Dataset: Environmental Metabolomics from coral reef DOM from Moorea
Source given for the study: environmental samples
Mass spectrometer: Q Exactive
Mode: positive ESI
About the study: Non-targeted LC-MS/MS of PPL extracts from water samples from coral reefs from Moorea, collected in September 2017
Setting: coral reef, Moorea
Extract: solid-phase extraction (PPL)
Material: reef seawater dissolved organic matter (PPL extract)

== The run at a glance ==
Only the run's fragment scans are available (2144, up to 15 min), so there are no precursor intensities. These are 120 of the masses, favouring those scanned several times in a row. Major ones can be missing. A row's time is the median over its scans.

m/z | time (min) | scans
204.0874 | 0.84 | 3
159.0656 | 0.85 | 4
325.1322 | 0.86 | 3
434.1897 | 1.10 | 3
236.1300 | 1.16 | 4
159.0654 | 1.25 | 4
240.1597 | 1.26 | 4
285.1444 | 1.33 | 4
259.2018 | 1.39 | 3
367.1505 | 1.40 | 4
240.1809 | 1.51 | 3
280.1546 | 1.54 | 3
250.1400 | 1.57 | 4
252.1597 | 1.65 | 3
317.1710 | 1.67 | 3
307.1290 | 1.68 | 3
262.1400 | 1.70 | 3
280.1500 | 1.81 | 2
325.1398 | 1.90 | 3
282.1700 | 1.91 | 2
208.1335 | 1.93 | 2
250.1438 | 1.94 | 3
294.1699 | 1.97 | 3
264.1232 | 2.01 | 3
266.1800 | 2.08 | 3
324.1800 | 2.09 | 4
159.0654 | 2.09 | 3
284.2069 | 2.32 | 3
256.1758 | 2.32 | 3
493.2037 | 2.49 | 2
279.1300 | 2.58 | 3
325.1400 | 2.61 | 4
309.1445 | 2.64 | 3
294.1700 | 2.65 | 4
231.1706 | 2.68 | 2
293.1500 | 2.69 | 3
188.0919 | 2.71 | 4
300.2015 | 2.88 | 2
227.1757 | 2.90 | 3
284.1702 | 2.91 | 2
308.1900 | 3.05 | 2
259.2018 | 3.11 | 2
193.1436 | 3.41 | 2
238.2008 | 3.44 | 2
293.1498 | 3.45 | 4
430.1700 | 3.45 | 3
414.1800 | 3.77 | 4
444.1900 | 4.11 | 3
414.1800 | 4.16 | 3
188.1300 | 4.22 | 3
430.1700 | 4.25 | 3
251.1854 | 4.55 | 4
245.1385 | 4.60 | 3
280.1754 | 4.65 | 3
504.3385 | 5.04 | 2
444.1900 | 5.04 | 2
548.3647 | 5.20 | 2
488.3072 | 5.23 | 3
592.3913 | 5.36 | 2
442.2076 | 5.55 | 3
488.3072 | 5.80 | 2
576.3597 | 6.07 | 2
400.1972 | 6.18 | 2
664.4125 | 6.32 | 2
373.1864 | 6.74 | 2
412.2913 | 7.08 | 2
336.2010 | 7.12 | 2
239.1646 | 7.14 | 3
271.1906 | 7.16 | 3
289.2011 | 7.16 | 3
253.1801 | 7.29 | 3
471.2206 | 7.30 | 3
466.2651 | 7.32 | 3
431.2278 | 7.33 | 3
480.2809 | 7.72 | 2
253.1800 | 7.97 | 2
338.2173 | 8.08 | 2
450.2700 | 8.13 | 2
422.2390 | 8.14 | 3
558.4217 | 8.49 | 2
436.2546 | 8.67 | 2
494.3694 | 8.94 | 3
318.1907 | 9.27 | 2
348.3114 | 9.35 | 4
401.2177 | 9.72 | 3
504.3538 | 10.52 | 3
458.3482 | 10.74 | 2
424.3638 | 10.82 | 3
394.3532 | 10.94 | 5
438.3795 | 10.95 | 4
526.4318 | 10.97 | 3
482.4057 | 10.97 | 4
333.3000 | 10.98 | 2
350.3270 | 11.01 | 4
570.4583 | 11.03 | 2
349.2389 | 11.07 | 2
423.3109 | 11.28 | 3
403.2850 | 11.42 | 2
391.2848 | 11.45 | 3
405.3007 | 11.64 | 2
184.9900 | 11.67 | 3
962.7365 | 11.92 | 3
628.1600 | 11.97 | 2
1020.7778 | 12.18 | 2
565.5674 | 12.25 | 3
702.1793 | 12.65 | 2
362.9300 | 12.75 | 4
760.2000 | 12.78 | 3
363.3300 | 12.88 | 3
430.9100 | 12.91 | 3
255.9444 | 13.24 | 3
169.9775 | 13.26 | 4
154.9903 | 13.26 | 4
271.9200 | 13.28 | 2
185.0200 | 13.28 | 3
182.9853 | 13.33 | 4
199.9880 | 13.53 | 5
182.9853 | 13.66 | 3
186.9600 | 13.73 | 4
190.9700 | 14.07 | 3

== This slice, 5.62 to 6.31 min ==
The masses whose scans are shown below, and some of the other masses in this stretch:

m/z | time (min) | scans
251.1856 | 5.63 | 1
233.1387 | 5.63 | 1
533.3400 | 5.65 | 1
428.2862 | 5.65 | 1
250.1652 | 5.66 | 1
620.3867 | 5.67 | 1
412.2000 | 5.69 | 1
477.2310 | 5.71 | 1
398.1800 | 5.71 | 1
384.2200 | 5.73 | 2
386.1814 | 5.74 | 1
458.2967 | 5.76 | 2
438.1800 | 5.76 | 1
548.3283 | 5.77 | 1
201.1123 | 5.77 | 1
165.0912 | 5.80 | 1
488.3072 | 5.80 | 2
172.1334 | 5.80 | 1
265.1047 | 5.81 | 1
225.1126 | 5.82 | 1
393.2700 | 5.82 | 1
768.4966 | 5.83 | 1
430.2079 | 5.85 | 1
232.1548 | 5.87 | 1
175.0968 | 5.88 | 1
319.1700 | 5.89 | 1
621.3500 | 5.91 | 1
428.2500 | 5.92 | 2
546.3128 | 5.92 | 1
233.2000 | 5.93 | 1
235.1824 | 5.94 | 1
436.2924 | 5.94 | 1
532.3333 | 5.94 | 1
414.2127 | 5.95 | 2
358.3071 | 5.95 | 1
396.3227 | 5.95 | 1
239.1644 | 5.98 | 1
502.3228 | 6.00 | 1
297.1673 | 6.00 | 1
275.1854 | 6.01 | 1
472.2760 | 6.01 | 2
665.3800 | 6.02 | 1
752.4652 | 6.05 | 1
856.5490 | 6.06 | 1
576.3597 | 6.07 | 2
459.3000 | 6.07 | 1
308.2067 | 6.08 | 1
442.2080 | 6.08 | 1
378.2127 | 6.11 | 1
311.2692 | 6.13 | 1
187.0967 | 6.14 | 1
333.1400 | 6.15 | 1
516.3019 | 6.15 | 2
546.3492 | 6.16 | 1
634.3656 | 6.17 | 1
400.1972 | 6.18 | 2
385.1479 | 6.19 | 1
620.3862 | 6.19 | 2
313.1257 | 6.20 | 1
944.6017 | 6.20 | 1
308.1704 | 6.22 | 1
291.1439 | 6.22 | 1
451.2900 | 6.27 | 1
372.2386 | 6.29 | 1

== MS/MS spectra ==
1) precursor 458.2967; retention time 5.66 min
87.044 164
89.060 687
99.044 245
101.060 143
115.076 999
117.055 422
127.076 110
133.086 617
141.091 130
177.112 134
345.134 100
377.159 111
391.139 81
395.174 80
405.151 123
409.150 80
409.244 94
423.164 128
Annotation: C20H44NO10+; most likely C20H40O10 as [M+NH4]+. No structure assigned.
Fragment ions:
- 87.044 C4H7O2+
- 89.060 C4H9O2+
- 99.044 C5H7O2+
- 101.060 C5H9O2+
- 115.076 C6H11O2+
- 117.055 C5H9O3+
- 127.076 C7H11O2+
- 133.086 C6H13O3+
- 141.091 C8H13O2+
- 177.112 C8H17O4+
- 409.244 C19H37O9+

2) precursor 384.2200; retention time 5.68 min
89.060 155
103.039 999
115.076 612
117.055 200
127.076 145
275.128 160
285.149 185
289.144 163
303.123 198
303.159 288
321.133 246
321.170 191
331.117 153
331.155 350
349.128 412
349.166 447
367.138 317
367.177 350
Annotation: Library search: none. No formula scored well. Fragments with one fitting formula: 127.076 C7H11O2+, 117.055 C5H9O3+, 115.076 C6H11O2+, 103.039 C4H7O3+, 89.060 C4H9O2+.

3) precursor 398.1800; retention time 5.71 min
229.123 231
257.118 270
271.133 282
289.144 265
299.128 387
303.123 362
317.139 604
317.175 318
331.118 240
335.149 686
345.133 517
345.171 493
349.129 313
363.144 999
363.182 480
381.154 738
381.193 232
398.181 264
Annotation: C19H28NO8+; most likely C19H24O8 as [M+NH4]+. No structure assigned.
Fragment ions:
- 229.123 C15H17O2+ (C4H11NO6 lost)
- 257.118 C16H17O3+
- 271.133 C17H19O3+
- 289.144 C17H21O4+ (C2H7NO4 lost)
- 299.128 C18H19O4+
- 303.123 C17H19O5+
- 317.139 C18H21O5+
- 331.118 C18H19O6+
- 335.149 C18H23O6+ (CH5NO2 lost)
- 345.133 C19H21O6+ (2 H2O + NH3 lost)
- 349.129 C18H21O7+
- 363.144 C19H23O7+ (H2O + NH3 lost)
- 381.154 C19H25O8+ (NH3 lost)
- 398.181 C19H28NO8+ precursor

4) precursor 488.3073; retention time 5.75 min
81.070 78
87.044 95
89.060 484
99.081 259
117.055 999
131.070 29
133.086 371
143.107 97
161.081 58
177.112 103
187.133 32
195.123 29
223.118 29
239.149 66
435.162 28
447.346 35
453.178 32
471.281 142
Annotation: C21H46NO11+; most likely C21H42O11 as [M+NH4]+. No structure assigned.
Fragment ions:
- 81.070 C6H9+
- 87.044 C4H7O2+
- 89.060 C4H9O2+
- 99.081 C6H11O+
- 117.055 C5H9O3+
- 133.086 C6H13O3+
- 143.107 C8H15O2+
- 161.081 C7H13O4+
- 177.112 C8H17O4+
- 239.149 C10H23O6+
- 471.281 C21H43O11+ (NH3 lost)

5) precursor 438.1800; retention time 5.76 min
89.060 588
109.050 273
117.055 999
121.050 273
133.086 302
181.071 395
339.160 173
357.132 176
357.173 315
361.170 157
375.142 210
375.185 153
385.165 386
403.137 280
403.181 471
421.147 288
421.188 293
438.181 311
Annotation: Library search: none. No formula scored well. Fragments with one fitting formula: 133.086 C6H13O3+, 121.050 C4H9O4+, 117.055 C5H9O3+, 109.050 C3H9O4+, 89.060 C4H9O2+.

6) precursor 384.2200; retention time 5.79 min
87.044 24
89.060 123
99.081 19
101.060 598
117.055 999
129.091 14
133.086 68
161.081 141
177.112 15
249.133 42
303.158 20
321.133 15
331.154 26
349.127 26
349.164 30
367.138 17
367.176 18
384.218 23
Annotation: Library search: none. Candidate ion formulas, none certain: C20H34NO4S+ 0.38. Fragments with one fitting formula: 161.081 C7H13O4+, 133.086 C6H13O3+, 117.055 C5H9O3+, 101.060 C5H9O2+, 89.060 C4H9O2+.

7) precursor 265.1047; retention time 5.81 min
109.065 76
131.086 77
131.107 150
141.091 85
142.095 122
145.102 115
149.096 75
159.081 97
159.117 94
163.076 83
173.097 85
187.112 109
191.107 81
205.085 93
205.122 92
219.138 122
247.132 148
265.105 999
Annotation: Best ion formula, uncertain: C12H18NaO5+.
Fragment ions:
- 109.065 C7H9O+ (C5H9NaO4 lost)
- 131.086 C10H11+
- 131.107 C7H15O2+ (C5H3NaO3 lost)
- 141.091 C8H13O2+ (C4H5NaO3 lost)
- 145.102 C11H13+
- 149.096 C10H13O+ (C2H5NaO4 lost)
- 159.081 C11H11O+
- 163.076 C10H11O2+
- 173.097 C12H13O+
- 191.107 C12H15O2+
- 265.105 C12H18NaO5+ precursor

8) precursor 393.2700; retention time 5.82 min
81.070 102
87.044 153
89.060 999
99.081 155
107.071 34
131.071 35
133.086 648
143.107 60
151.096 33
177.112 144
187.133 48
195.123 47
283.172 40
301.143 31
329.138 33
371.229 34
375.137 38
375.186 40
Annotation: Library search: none. No formula scored well. Fragments with one fitting formula: 143.107 C8H15O2+, 133.086 C6H13O3+, 99.081 C6H11O+, 89.060 C4H9O2+, 87.044 C4H7O2+, 81.070 C6H9+.

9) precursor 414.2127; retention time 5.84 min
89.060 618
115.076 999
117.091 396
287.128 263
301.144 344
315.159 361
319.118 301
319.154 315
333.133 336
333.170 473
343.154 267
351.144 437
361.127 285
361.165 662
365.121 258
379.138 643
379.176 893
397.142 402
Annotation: C20H32NO8+; most likely C20H28O8 as [M+NH4]+. No structure assigned.
Fragment ions:
- 89.060 C4H9O2+
- 115.076 C6H11O2+
- 117.091 C6H13O2+
- 287.128 C17H19O4+
- 301.144 C18H21O4+
- 315.159 C19H23O4+
- 319.118 C17H19O6+
- 319.154 C18H23O5+
- 333.133 C18H21O6+
- 333.170 C19H25O5+
- 343.154 C20H23O5+
- 351.144 C18H23O7+
- 361.165 C20H25O6+ (2 H2O + NH3 lost)
- 379.176 C20H27O7+ (H2O + NH3 lost)

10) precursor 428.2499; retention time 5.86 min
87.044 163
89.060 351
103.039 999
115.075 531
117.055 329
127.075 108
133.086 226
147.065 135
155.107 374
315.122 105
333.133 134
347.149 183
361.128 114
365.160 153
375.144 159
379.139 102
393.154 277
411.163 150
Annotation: C18H38NO10+; most likely C18H34O10 as [M+NH4]+. No structure assigned.
Fragment ions:
- 87.044 C4H7O2+
- 89.060 C4H9O2+
- 103.039 C4H7O3+
- 115.075 C6H11O2+
- 117.055 C5H9O3+
- 127.075 C7H11O2+
- 133.086 C6H13O3+
- 147.065 C6H11O4+
- 155.107 C9H15O2+

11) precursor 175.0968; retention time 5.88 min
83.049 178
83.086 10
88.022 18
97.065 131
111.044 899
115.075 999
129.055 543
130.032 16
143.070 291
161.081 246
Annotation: [M+H]+ of C8H14O4, probably Dimethyl adipate, COC(=O)CCCCC(=O)OC. Class: Fatty Acyls.
Structure candidates for C8H14O4 [M+H]+, most likely first:
- Dimethyl adipate, COC(=O)CCCCC(=O)OC: 75%
- other: 25%
Fragment ions:
- 83.049 C5H7O+ (C3H8O3 lost)
- 97.065 C6H9O+ (C2H6O3 lost)
- 111.044 C6H7O2+
- 115.075 C6H11O2+ (C2H4O2 lost)
- 129.055 C6H9O3+ (C2H6O lost)
- 143.070 C7H11O3+ (CH4O lost)
- 161.081 C7H13O4+ (CH2 lost)

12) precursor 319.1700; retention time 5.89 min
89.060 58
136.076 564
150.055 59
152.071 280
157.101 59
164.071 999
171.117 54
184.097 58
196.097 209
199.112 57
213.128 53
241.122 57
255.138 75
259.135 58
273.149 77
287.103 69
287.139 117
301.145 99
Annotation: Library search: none. No formula scored well. Fragments with one fitting formula: 171.117 C13H15+, 157.101 C12H13+, 89.060 C4H9O2+.

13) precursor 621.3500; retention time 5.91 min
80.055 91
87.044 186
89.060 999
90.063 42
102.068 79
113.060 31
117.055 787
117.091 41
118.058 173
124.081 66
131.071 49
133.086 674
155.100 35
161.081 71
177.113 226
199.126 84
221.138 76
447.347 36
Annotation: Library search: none. No formula scored well. Fragments with one fitting formula: 161.081 C7H13O4+, 133.086 C6H13O3+, 117.055 C5H9O3+, 89.060 C4H9O2+, 87.044 C4H7O2+.

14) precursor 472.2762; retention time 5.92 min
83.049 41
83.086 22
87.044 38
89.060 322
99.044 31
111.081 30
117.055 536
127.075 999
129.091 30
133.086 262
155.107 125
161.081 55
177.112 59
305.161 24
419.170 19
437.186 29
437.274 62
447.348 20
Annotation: C20H42NO11+; most likely C20H38O11 as [M+NH4]+. No structure assigned.
Fragment ions:
- 83.049 C5H7O+
- 89.060 C4H9O2+
- 117.055 C5H9O3+
- 127.075 C7H11O2+
- 133.086 C6H13O3+
- 155.107 C9H15O2+
- 161.081 C7H13O4+
- 177.112 C8H17O4+

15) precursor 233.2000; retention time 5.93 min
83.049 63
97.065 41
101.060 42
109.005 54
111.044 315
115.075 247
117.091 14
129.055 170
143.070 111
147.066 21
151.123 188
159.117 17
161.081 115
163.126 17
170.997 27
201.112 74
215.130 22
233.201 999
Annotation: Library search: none. No formula scored well. Fragments with one fitting formula: 159.117 C12H15+, 151.123 C9H15N2+.

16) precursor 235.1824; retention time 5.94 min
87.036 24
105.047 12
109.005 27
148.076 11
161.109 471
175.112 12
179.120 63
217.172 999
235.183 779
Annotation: C12H28O2P+; most likely C12H27O2P as [M+H]+. No structure assigned.
Fragment ions:
- 179.120 C8H20O2P+ (C4H8 lost)
- 235.183 C12H28O2P+ precursor

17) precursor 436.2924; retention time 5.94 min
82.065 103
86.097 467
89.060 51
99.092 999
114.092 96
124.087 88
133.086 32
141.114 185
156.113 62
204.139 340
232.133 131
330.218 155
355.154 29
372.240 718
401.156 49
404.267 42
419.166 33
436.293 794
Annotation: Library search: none. Candidate ion formulas, none certain: C22H38N5O4+ 0.42. Fragments with one fitting formula: 156.113 C7H14N3O+, 141.114 C6H13N4+, 124.087 C6H10N3+, 114.092 C6H12NO+, 99.092 C5H11N2+, 89.060 C4H9O2+, 86.097 C5H12N+, 82.065 C5H8N+.

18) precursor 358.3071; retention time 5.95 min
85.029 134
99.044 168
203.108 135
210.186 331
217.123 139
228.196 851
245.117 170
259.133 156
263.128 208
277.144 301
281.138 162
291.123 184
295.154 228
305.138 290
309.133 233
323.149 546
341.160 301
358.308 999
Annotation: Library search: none. No formula scored well. Fragments with one fitting formula: 99.044 C5H7O2+, 85.029 C4H5O2+.

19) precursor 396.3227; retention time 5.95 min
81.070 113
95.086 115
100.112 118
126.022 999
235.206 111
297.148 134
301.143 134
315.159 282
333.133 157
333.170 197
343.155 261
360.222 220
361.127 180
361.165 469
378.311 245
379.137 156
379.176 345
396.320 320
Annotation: The ion is C22H42N3O3+. A better scan would help confirm this. Much of the strong signal is not assigned to this ion.

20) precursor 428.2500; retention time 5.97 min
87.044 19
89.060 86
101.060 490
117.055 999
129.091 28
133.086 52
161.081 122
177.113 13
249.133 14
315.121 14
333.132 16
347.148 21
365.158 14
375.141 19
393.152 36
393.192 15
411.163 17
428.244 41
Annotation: C18H38NO10+; most likely C18H34O10 as [M+NH4]+. No structure assigned.
Structure candidates for C18H34O10 [M+NH4]+, most likely first:
- COC(=O)COCCOCCOCCOCCOCCOCCOCC(C)=O (in silico): 7%
- CCOC(=O)CCOCCOCCOCCOCCOCCOCC(=O)OC: 6%
- other: 87%
Fragment ions:
- 89.060 C4H9O2+
- 101.060 C5H9O2+
- 117.055 C5H9O3+
- 133.086 C6H13O3+
- 161.081 C7H13O4+

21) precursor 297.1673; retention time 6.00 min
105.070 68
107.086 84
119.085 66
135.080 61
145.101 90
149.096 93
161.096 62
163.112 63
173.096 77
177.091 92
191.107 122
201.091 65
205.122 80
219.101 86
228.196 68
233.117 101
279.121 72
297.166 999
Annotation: C14H26NaO5+; most likely C14H26O5 as [M+Na]+. No structure assigned. This ion alone may not settle the call.
Fragment ions:
- 105.070 C8H9+
- 107.086 C8H11+
- 119.085 C9H11+
- 135.080 C9H11O+
- 145.101 C11H13+
- 149.096 C10H13O+
- 161.096 C11H13O+
- 163.112 C11H15O+
- 173.096 C12H13O+
- 177.091 C11H13O2+
- 191.107 C12H15O2+
- 205.122 C13H17O2+
- 297.166 C14H26NaO5+ precursor

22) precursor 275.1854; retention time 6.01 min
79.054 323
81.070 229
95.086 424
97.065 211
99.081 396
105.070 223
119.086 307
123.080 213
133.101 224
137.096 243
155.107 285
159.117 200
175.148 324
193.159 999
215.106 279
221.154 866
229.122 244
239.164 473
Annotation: Appears at about the same time as scan 21, and together they fit one molecule, C14H26O5, as [M+Na]+ there and [M+H]+ here. So this ion is probably C14H27O5+.
Fragment ions:
- 79.054 C6H7+
- 81.070 C6H9+ (C8H18O5 lost)
- 95.086 C7H11+ (C7H16O5 lost)
- 97.065 C6H9O+ (C8H18O4 lost)
- 99.081 C6H11O+ (C8H16O4 lost)
- 105.070 C8H9+
- 119.086 C9H11+
- 123.080 C8H11O+
- 133.101 C10H13+
- 137.096 C9H13O+
- 155.107 C9H15O2+ (C5H12O3 lost)
- 159.117 C12H15+
- 175.148 C13H19+
- 193.159 C13H21O+
- 221.154 C14H21O2+ (3 H2O lost)
- 239.164 C14H23O3+ (2 H2O lost)

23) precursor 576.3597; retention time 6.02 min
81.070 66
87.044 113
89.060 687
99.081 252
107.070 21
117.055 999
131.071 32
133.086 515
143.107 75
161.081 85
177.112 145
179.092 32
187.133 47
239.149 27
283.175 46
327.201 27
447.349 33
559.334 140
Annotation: C25H54NO13+; most likely C25H50O13 as [M+NH4]+. No structure assigned.
Fragment ions:
- 81.070 C6H9+
- 87.044 C4H7O2+
- 89.060 C4H9O2+
- 99.081 C6H11O+
- 117.055 C5H9O3+
- 133.086 C6H13O3+
- 143.107 C8H15O2+
- 161.081 C7H13O4+
- 177.112 C8H17O4+
- 187.133 C10H19O3+
- 283.175 C12H27O7+
- 559.334 C25H51O13+ (NH3 lost)

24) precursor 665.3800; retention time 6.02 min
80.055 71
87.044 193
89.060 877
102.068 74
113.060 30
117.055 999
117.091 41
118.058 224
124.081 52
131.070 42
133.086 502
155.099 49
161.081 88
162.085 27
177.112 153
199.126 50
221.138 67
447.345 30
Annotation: Tentatively COC(=O)COCCOCCOCCOCCOCCOCCOCCOCCOCCOCCOCCOCC(=O)OC or a related isomer (C28H54O16, [M+NH4]+). Class: Carboxylic acids and derivatives. The selected precursor is its M+1 isotope peak.

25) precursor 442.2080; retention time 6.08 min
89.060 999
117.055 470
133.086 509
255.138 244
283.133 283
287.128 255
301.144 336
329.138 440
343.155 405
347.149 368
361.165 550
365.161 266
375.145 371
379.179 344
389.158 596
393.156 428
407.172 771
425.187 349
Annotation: C21H32NO9+; most likely C21H28O9 as [M+NH4]+. No structure assigned.
Fragment ions:
- 89.060 C4H9O2+
- 117.055 C5H9O3+
- 133.086 C6H13O3+
- 283.133 C18H19O3+
- 301.144 C18H21O4+
- 329.138 C19H21O5+
- 343.155 C20H23O5+
- 347.149 C19H23O6+
- 361.165 C20H25O6+
- 365.161 C19H25O7+ (C2H7NO2 lost)
- 375.145 C20H23O7+
- 393.156 C20H25O8+
- 407.172 C21H27O8+ (H2O + NH3 lost)

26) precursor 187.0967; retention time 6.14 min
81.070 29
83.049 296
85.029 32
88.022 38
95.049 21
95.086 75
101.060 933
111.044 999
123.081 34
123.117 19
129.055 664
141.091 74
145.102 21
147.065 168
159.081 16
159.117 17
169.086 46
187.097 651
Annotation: The ion is C9H15O4+.
Fragment ions:
- 83.049 C5H7O+ (C4H8O3 lost)
- 95.086 C7H11+ (C2H4O4 lost)
- 101.060 C5H9O2+ (C4H6O2 lost)
- 111.044 C6H7O2+ (C3H8O2 lost)
- 129.055 C6H9O3+ (C3H6O lost)
- 141.091 C8H13O2+ (CH2O2 lost)
- 147.065 C6H11O4+ (C3H4 lost)
- 169.086 C9H13O3+ (H2O lost)
- 187.097 C9H15O4+ precursor

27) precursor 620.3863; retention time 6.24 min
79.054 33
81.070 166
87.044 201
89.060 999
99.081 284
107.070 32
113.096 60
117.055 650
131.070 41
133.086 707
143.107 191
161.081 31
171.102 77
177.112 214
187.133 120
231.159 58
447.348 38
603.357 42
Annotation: C27H58NO14+; most likely C27H54O14 as [M+NH4]+. No structure assigned.
Fragment ions:
- 81.070 C6H9+
- 87.044 C4H7O2+
- 89.060 C4H9O2+
- 99.081 C6H11O+
- 113.096 C7H13O+
- 117.055 C5H9O3+
- 131.070 C6H11O3+
- 133.086 C6H13O3+
- 143.107 C8H15O2+
- 171.102 C9H15O3+
- 177.112 C8H17O4+
- 187.133 C10H19O3+
- 231.159 C12H23O4+
- 603.357 C27H55O14+ (NH3 lost)

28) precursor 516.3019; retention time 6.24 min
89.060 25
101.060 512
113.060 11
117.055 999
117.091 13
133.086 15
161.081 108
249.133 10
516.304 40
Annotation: C22H46NO12+; most likely C22H42O12 as [M+NH4]+. No structure assigned. Class: Carboxylic acids and derivatives.
Structure candidates for C22H42O12 [M+NH4]+, most likely first:
- CCOC(=O)CCOCCOCCOCCOCCOCCOCCOCCOCC(=O)OC: 6%
- COC(=O)COCCOCCOCCOCCOCCOCCOCCOCCOCC(C)=O (in silico): 5%
- COC(=O)CCCOCCOCCOCCOCCOCCOCCOCCOCC(=O)OC (in silico): 3%
- other: 86%
Fragment ions:
- 101.060 C5H9O2+
- 117.055 C5H9O3+
- 161.081 C7H13O4+
- 516.304 C22H46NO12+ precursor

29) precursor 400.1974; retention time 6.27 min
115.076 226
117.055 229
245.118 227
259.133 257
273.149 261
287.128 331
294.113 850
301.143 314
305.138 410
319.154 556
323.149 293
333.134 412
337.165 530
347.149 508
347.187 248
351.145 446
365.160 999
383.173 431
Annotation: C19H30NO8+; most likely C19H26O8 as [M+NH4]+. No structure assigned.
Fragment ions:
- 115.076 C6H11O2+
- 117.055 C5H9O3+
- 259.133 C16H19O3+
- 273.149 C17H21O3+
- 287.128 C17H19O4+
- 301.143 C18H21O4+
- 305.138 C17H21O5+
- 319.154 C18H23O5+
- 323.149 C17H23O6+ (C2H7NO2 lost)
- 333.134 C18H21O6+
- 337.165 C18H25O6+ (CH5NO2 lost)
- 347.149 C19H23O6+ (2 H2O + NH3 lost)
- 351.145 C18H23O7+
- 365.160 C19H25O7+ (H2O + NH3 lost)

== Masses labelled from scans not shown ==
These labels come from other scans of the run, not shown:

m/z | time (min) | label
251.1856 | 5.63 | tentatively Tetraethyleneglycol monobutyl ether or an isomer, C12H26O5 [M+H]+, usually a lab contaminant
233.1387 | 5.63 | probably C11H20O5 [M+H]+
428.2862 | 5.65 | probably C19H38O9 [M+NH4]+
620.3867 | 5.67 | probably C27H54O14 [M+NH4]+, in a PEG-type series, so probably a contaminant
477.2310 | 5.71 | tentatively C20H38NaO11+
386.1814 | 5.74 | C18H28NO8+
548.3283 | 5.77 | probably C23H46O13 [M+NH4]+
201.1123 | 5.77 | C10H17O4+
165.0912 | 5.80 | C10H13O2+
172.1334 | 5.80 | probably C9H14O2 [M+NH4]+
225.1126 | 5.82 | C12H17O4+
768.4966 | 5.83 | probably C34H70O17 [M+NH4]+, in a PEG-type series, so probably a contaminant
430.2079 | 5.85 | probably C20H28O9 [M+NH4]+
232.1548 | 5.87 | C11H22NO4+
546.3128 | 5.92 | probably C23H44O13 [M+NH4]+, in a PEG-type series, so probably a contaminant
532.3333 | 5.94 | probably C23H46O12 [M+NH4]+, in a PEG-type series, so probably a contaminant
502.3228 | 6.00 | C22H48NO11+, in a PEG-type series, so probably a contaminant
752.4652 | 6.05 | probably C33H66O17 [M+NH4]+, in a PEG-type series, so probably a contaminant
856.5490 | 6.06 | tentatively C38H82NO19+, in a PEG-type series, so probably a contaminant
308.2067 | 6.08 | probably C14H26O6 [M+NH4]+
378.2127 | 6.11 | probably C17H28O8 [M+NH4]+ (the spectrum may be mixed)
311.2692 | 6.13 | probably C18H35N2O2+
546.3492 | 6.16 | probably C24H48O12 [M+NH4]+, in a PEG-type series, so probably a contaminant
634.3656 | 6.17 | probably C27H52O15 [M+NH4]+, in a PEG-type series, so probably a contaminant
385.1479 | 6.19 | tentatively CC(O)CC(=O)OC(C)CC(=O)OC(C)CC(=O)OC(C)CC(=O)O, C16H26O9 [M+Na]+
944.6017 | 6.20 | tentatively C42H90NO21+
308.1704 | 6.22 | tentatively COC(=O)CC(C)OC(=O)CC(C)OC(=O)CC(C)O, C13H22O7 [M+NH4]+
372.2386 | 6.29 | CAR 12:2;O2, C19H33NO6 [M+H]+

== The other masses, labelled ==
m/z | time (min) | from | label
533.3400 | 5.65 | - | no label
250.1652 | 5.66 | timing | probably [M+NH4]+ of the molecule that gives 233.1387 (C11H20O5)
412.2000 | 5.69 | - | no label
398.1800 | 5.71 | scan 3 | probably C19H24O8 [M+NH4]+
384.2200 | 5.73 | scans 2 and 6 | no label
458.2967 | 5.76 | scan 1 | probably C20H40O10 [M+NH4]+, in a PEG-type series, so probably a contaminant
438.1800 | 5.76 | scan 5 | no label
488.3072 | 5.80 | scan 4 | probably C21H42O11 [M+NH4]+, in a PEG-type series, so probably a contaminant
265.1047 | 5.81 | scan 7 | tentatively C12H18NaO5+
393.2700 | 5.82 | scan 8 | no label
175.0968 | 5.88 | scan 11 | likely Dimethyl adipate, C8H14O4 [M+H]+, usually a lab contaminant
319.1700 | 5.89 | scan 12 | no label
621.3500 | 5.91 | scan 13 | no label
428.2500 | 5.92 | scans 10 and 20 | probably C18H34O10 [M+NH4]+, in a PEG-type series, so probably a contaminant
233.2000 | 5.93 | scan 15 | no label
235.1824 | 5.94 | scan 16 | probably C12H27O2P [M+H]+
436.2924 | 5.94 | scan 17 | no label
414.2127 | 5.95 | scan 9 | probably C20H28O8 [M+NH4]+
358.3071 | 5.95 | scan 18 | no label
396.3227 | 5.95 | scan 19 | probably C22H42N3O3+ (the spectrum may be mixed)
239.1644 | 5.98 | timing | probably [M+H-2H2O]+ of the molecule that gives 275.1854 (C14H26O5)
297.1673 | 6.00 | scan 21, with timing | probably [M+Na]+ of the molecule that gives 275.1854 (C14H26O5)
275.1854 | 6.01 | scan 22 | probably C14H26O5 [M+H]+
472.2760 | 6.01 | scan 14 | probably C20H38O11 [M+NH4]+, in a PEG-type series, so probably a contaminant
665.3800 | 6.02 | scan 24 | perhaps an isotope peak of C28H58NO16+
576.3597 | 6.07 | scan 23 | probably C25H50O13 [M+NH4]+, in a PEG-type series, so probably a contaminant
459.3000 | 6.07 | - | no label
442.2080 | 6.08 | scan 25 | probably C21H28O9 [M+NH4]+
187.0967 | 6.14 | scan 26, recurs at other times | C9H15O4+ (perhaps background, or a peak's tail)
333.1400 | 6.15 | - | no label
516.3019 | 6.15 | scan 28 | probably C22H42O12 [M+NH4]+, in a PEG-type series, so probably a contaminant
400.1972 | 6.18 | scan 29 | probably C19H26O8 [M+NH4]+
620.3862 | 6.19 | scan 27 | probably C27H54O14 [M+NH4]+, in a PEG-type series, so probably a contaminant
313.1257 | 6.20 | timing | probably [M+Na]+ of the molecule that gives 308.1704 (tentatively COC(=O)CC(C)OC(=O)CC(C)OC(=O)CC(C)O)
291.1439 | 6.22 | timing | probably [M+H]+ of the molecule that gives 308.1704 (tentatively COC(=O)CC(C)OC(=O)CC(C)OC(=O)CC(C)O)
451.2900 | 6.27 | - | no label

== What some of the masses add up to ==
- At 5.63 min, 2 masses probably come from one molecule, C11H20O5: 233.1387 [M+H]+ and 250.1652 [M+NH4]+.
- At 6.01 min, 3 masses probably come from one molecule, C14H26O5: 275.1854 [M+H]+, 297.1673 [M+Na]+ and 239.1644 [M+H-2H2O]+.
- At 6.22 min, 3 masses probably come from one molecule, tentatively COC(=O)CC(C)OC(=O)CC(C)OC(=O)CC(C)O (C13H22O7): 308.1704 [M+NH4]+, 291.1439 [M+H]+ and 313.1257 [M+Na]+.